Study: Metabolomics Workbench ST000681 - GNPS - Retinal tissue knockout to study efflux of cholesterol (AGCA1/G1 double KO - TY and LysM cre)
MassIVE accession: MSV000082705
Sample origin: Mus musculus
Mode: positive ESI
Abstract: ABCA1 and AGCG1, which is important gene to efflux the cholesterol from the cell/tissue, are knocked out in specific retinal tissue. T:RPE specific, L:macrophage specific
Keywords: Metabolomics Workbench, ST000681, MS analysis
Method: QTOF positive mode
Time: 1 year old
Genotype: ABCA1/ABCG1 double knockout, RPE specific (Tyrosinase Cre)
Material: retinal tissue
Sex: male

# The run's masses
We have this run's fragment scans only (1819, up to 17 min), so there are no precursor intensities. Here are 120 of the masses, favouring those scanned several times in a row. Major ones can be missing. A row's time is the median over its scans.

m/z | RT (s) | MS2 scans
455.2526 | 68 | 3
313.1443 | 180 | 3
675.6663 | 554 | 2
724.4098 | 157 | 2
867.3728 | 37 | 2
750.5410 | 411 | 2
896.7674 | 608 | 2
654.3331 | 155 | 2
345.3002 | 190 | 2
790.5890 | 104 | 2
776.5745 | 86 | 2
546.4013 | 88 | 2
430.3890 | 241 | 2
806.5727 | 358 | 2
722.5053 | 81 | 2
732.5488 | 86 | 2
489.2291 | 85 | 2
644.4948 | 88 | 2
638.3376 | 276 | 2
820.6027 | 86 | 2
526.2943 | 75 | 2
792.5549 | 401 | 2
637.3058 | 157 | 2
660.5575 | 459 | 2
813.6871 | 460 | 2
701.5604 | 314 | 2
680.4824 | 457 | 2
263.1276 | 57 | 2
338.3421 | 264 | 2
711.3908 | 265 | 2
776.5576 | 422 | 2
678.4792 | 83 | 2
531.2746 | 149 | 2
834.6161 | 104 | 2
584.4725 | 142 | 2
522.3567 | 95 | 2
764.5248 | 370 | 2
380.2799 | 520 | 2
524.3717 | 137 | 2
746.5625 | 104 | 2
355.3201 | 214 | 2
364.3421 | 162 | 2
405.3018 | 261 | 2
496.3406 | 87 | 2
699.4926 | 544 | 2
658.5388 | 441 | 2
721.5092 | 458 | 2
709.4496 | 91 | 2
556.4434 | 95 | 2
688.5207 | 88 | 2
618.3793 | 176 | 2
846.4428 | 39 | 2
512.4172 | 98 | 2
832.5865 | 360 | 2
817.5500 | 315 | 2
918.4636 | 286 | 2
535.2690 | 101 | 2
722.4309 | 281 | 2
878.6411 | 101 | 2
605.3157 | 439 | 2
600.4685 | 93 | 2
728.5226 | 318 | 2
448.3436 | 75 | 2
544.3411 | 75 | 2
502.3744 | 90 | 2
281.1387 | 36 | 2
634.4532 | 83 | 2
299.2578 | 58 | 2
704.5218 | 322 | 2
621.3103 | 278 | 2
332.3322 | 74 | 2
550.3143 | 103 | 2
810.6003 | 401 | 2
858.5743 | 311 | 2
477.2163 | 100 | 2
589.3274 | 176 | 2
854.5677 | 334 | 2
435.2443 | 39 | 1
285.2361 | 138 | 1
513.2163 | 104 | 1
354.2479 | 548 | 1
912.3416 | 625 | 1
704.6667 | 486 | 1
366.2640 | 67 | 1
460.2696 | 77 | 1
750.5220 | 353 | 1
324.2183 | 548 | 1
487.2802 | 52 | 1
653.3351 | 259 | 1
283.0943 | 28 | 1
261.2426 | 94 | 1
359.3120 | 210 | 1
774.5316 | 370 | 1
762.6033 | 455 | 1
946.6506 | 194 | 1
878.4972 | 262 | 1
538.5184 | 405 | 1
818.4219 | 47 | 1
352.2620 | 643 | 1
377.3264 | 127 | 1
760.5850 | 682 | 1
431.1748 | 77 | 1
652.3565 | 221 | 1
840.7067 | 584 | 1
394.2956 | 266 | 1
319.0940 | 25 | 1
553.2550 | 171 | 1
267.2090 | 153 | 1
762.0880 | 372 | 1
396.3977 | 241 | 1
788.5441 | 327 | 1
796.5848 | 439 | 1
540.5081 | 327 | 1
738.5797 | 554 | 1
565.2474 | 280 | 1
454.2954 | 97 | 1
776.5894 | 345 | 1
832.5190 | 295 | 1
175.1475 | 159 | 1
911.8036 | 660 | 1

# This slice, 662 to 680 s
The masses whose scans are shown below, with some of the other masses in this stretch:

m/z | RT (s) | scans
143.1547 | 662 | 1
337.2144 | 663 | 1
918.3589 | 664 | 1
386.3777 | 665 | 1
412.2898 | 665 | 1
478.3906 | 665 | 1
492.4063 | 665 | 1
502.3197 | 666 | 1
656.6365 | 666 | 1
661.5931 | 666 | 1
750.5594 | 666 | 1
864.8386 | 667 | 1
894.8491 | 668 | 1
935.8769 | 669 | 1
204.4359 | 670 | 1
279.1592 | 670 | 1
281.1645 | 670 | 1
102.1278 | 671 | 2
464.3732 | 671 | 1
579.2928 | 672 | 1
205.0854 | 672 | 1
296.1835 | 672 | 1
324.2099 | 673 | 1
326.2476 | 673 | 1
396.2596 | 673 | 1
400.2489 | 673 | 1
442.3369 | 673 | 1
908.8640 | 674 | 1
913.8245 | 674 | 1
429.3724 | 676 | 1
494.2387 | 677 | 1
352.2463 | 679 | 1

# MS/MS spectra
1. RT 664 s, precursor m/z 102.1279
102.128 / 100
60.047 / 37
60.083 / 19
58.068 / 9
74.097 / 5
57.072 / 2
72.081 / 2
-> Tentative composition C6H16N+.

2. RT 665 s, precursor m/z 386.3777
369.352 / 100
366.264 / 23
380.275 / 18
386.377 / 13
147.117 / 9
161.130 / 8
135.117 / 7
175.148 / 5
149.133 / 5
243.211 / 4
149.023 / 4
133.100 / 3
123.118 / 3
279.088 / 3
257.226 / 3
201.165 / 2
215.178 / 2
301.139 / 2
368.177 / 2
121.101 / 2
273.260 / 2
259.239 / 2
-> The ion is C27H48N+. Confidence 1.00. Likely class: Steroids and steroid derivatives.
Assigned peaks: m/z 135.117 C10H15+ | m/z 147.117 C11H15+ | m/z 149.133 C11H17+ | m/z 175.148 C13H19+ | m/z 369.352 C27H45+ loss of NH3 | m/z 386.377 C27H48N+ (precursor)

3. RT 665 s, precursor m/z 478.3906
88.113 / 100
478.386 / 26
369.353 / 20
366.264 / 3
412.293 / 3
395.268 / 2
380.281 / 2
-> Tentative composition C29H52NO4+. Confidence 0.81. Likely class: Steroids and steroid derivatives.
Assigned peaks: m/z 88.113 C5H14N+ | m/z 369.353 C27H45+ | m/z 478.386 C29H52NO4+ (precursor)

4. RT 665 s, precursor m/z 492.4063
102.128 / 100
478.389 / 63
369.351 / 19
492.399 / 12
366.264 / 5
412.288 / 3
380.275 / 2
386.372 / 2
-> Tentative composition C30H54NO4+. Confidence 0.50.
Assigned peaks: m/z 102.128 C6H16N+ | m/z 366.264 C21H36NO4+ | m/z 369.351 C27H45+ | m/z 478.389 C29H52NO4+ loss of CH2 | m/z 492.399 C30H54NO4+ (precursor)

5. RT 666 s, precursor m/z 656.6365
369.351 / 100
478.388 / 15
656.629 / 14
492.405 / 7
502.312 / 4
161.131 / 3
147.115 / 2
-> Fragments are those of a cholesteryl ester. Mass fits CE 17:0, C44H78O2, as [M+NH4]+. Branching and the place of the chain on the backbone are not determined.
Assigned peaks: m/z 369.351 C27H45+ | m/z 656.629 C44H82NO2+ (precursor)

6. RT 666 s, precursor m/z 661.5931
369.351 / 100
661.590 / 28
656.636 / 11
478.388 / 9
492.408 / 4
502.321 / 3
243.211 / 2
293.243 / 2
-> Comes out with scan 5, and the two masses fit one molecule, C44H78O2, as [M+NH4]+ there and [M+Na]+ here. Likely the lipid CE 17:0 (C44H78O2, [M+Na]+). This ion alone may not settle the call. Confidence 0.84.

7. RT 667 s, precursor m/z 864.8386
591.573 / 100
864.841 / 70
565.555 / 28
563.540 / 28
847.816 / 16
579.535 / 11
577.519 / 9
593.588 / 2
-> Tentative composition C55H110NO5+.
Assigned peaks: m/z 563.540 C37H71O3+ | m/z 565.555 C37H73O3+ | m/z 579.535 C37H71O4+ | m/z 591.573 C39H75O3+ | m/z 847.816 C55H107O5+ loss of NH3 | m/z 864.841 C55H110NO5+ (precursor)

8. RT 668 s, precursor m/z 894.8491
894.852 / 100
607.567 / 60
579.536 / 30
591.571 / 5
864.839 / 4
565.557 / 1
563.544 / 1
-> Lipid: TG 53:0 (C56H108O6, [M+NH4]+).
Assigned peaks: m/z 579.536 C37H71O4+ | m/z 591.571 C39H75O3+ | m/z 607.567 C39H75O4+ | m/z 864.839 C55H110NO5+ loss of CH2O | m/z 894.852 C56H112NO6+ (precursor)

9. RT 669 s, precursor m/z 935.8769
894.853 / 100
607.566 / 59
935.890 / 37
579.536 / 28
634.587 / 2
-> Tentative composition C58H115N2O6+. This ion alone may not settle the call. Confidence 0.89.
Assigned peaks: m/z 579.536 C37H71O4+ | m/z 607.566 C39H75O4+ | m/z 894.853 C56H112NO6+ loss of C2H3N

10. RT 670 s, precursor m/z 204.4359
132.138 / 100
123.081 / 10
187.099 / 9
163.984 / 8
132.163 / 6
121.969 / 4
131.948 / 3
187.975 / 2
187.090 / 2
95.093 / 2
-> No confident match or formula.

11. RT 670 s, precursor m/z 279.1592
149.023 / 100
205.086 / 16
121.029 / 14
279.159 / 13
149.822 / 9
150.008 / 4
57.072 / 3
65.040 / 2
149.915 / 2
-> Likely Dibutyl phthalate, CCCCOC(=O)c1ccccc1C(=O)OCCCC or a close isomer (C16H22O4, [M+H]+). Confidence 0.79. Likely class: Benzene and substituted derivatives.
Assigned peaks: m/z 121.029 C7H5O2+ | m/z 149.023 C8H5O3+ | m/z 205.086 C12H13O3+ loss of C4H10O | m/z 279.159 C16H23O4+ (precursor)

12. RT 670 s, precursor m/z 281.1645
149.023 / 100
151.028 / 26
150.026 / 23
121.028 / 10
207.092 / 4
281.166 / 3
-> Tentatively Dibutyl phthalate, CCCCOC(=O)c1ccccc1C(=O)OCCCC or a related isomer (C16H22O4, [M+H]+). The selected precursor is its M+2 isotope peak. Confidence 0.59.

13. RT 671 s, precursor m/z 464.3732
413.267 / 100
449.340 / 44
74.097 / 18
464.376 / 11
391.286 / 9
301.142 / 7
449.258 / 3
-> Tentative composition C28H50NO4+. A better scan would help confirm this. Much of the strong signal is not assigned to this ion.

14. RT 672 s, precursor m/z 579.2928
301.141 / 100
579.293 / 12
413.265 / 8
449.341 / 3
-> Tentative composition C32H44NaO8+. Confidence 0.84.
Assigned peaks: m/z 301.141 C16H22NaO4+ | m/z 413.265 C24H38NaO4+ | m/z 579.293 C32H44NaO8+ (precursor)

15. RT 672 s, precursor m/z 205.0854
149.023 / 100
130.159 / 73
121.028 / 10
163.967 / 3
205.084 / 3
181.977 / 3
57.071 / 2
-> The ion is C12H13O3+. Confidence 0.95. Likely class: Benzene and substituted derivatives. Possibly formed in the source.
Assigned peaks: m/z 121.028 C7H5O2+ loss of C5H8O | m/z 149.023 C8H5O3+ loss of C4H8 | m/z 205.084 C12H13O3+ (precursor)

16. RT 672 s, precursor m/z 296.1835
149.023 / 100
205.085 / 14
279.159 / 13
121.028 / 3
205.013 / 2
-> Likely Dibutyl phthalate, CCCCOC(=O)c1ccccc1C(=O)OCCCC or a close isomer (C16H22O4, [M+NH4]+). Confidence 0.90. Likely class: Benzene and substituted derivatives.
Chance of each structure for C16H22O4 [M+NH4]+: 45% Dibutyl phthalate, CCCCOC(=O)c1ccccc1C(=O)OCCCC | 3% Diisobutyl phthalate, CC(C)COC(=O)c1ccccc1C(=O)OCC(C)C | 52% something else
Assigned peaks: m/z 149.023 C8H5O3+ | m/z 279.159 C16H23O4+ loss of NH3

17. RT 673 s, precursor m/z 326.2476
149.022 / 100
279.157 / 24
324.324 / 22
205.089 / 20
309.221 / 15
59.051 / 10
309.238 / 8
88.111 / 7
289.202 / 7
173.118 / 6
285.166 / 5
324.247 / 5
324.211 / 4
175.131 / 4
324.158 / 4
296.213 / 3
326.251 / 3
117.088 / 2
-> Mass differences fit NH3 to 309.221. Fragments with one fitting formula: 88.111 C5H14N+. Formula candidates: C15H37NO4P+, score 0.16.

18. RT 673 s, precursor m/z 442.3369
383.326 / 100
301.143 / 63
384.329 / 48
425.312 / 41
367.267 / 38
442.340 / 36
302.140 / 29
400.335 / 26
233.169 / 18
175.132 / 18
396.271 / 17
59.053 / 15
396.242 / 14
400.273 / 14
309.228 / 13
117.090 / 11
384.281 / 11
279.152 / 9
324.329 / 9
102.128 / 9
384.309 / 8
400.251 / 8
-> The ion is C21H48NO8+. A better scan would help confirm this.

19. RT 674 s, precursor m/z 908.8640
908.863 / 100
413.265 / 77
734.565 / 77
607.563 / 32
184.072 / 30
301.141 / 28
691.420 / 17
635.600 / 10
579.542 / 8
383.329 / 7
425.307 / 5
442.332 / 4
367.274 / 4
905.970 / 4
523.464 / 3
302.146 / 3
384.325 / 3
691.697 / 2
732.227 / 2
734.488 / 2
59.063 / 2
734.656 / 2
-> Level 3: TG 54:0 | C57H110O6 | [M+NH4]+. Only the total of carbons and double bonds is known.
Assigned peaks: m/z 383.329 C27H43O+ | m/z 607.563 C39H75O4+ | m/z 635.600 C41H79O4+ | m/z 908.863 C57H114NO6+ (precursor)

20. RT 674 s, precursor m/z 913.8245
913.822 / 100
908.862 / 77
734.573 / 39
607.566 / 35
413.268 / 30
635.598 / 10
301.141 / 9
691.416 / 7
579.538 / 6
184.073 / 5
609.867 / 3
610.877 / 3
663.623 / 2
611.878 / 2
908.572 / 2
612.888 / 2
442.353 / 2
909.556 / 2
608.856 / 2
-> Appears at about the same time as scan 19, and together they fit one molecule, C57H110O6, as [M+NH4]+ there and [M+Na]+ here. That would make the ion C57H110NaO6+.

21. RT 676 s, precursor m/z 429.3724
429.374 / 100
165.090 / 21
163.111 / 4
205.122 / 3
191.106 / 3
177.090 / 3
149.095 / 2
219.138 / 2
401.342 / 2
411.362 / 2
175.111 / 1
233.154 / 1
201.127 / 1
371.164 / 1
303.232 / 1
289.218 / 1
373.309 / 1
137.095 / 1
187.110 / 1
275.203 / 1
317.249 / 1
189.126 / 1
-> The ion is C29H49O2+. Confidence 0.99. Likely class: Prenol lipids.
Assigned peaks: m/z 137.095 C9H13O+ | m/z 149.095 C10H13O+ | m/z 163.111 C11H15O+ | m/z 165.090 C10H13O2+ | m/z 175.111 C12H15O+ | m/z 177.090 C11H13O2+ | m/z 191.106 C12H15O2+ | m/z 201.127 C14H17O+ | m/z 205.122 C13H17O2+ | m/z 219.138 C14H19O2+ | m/z 233.154 C15H21O2+ | m/z 289.218 C19H29O2+ | m/z 303.232 C20H31O2+ | m/z 373.309 C25H41O2+ loss of C4H8 | m/z 401.342 C27H45O2+ loss of C2H4 | m/z 411.362 C29H47O+ loss of H2O | m/z 429.374 C29H49O2+ (precursor)

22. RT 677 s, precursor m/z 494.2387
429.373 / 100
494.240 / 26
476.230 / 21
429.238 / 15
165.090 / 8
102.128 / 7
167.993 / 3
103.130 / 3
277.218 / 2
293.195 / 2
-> Mass differences fit H2O to 476.230. Fragments with one fitting formula: 102.128 C6H16N+.

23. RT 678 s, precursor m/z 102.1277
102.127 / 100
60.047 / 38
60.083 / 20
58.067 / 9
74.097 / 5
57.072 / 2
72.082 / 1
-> Tentative composition C6H16N+.

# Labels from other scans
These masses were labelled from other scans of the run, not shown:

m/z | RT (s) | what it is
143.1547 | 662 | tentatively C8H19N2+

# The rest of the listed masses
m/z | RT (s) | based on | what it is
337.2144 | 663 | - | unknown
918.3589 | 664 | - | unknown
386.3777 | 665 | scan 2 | C27H48N+
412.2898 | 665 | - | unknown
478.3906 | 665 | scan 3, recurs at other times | tentatively C29H52NO4+ (perhaps background, or a peak's tail)
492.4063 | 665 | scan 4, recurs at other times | tentatively C30H54NO4+ (perhaps background, or a peak's tail)
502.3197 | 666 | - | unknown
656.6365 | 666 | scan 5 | CE 17:0, C44H78O2 [M+NH4]+
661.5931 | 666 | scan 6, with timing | probably [M+Na]+ of the molecule that gives 656.6365 (CE 17:0)
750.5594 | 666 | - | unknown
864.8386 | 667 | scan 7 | tentatively C55H110NO5+
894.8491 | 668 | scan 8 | TG 53:0, C56H108O6 [M+NH4]+
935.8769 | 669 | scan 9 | tentatively C58H115N2O6+
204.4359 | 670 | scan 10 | unknown
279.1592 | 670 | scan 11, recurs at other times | likely Dibutyl phthalate or an isomer, C16H22O4 [M+H]+, usually a lab contaminant (perhaps background, or a peak's tail)
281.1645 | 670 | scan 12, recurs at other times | perhaps an isotope peak of C16H23O4+ (perhaps background, or a peak's tail)
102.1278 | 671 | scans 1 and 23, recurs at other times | tentatively C6H16N+ (perhaps background, or a peak's tail)
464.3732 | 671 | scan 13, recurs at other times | tentatively C28H50NO4+ (the spectrum may be mixed) (perhaps background, or a peak's tail)
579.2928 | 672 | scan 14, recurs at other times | tentatively C32H44NaO8+ (perhaps background, or a peak's tail)
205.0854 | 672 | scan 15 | C12H13O3+
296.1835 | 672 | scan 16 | likely Dibutyl phthalate or an isomer, C16H22O4 [M+NH4]+, usually a lab contaminant
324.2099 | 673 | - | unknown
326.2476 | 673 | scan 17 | unknown
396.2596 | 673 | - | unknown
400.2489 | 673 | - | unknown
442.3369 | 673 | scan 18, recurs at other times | probably C21H48NO8+ (perhaps background, or a peak's tail)
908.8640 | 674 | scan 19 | TG 54:0, C57H110O6 [M+NH4]+
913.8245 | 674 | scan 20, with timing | probably [M+Na]+ of the molecule that gives 908.8640 (TG 54:0)
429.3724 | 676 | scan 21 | C29H49O2+
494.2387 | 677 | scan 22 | unknown
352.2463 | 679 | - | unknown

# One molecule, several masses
- At 666 s, 2 masses probably come from one molecule, CE 17:0 (C44H78O2): 656.6365 [M+NH4]+ and 661.5931 [M+Na]+.
- At 674 s, 2 masses probably come from one molecule, TG 54:0 (C57H110O6): 908.8640 [M+NH4]+ and 913.8245 [M+Na]+.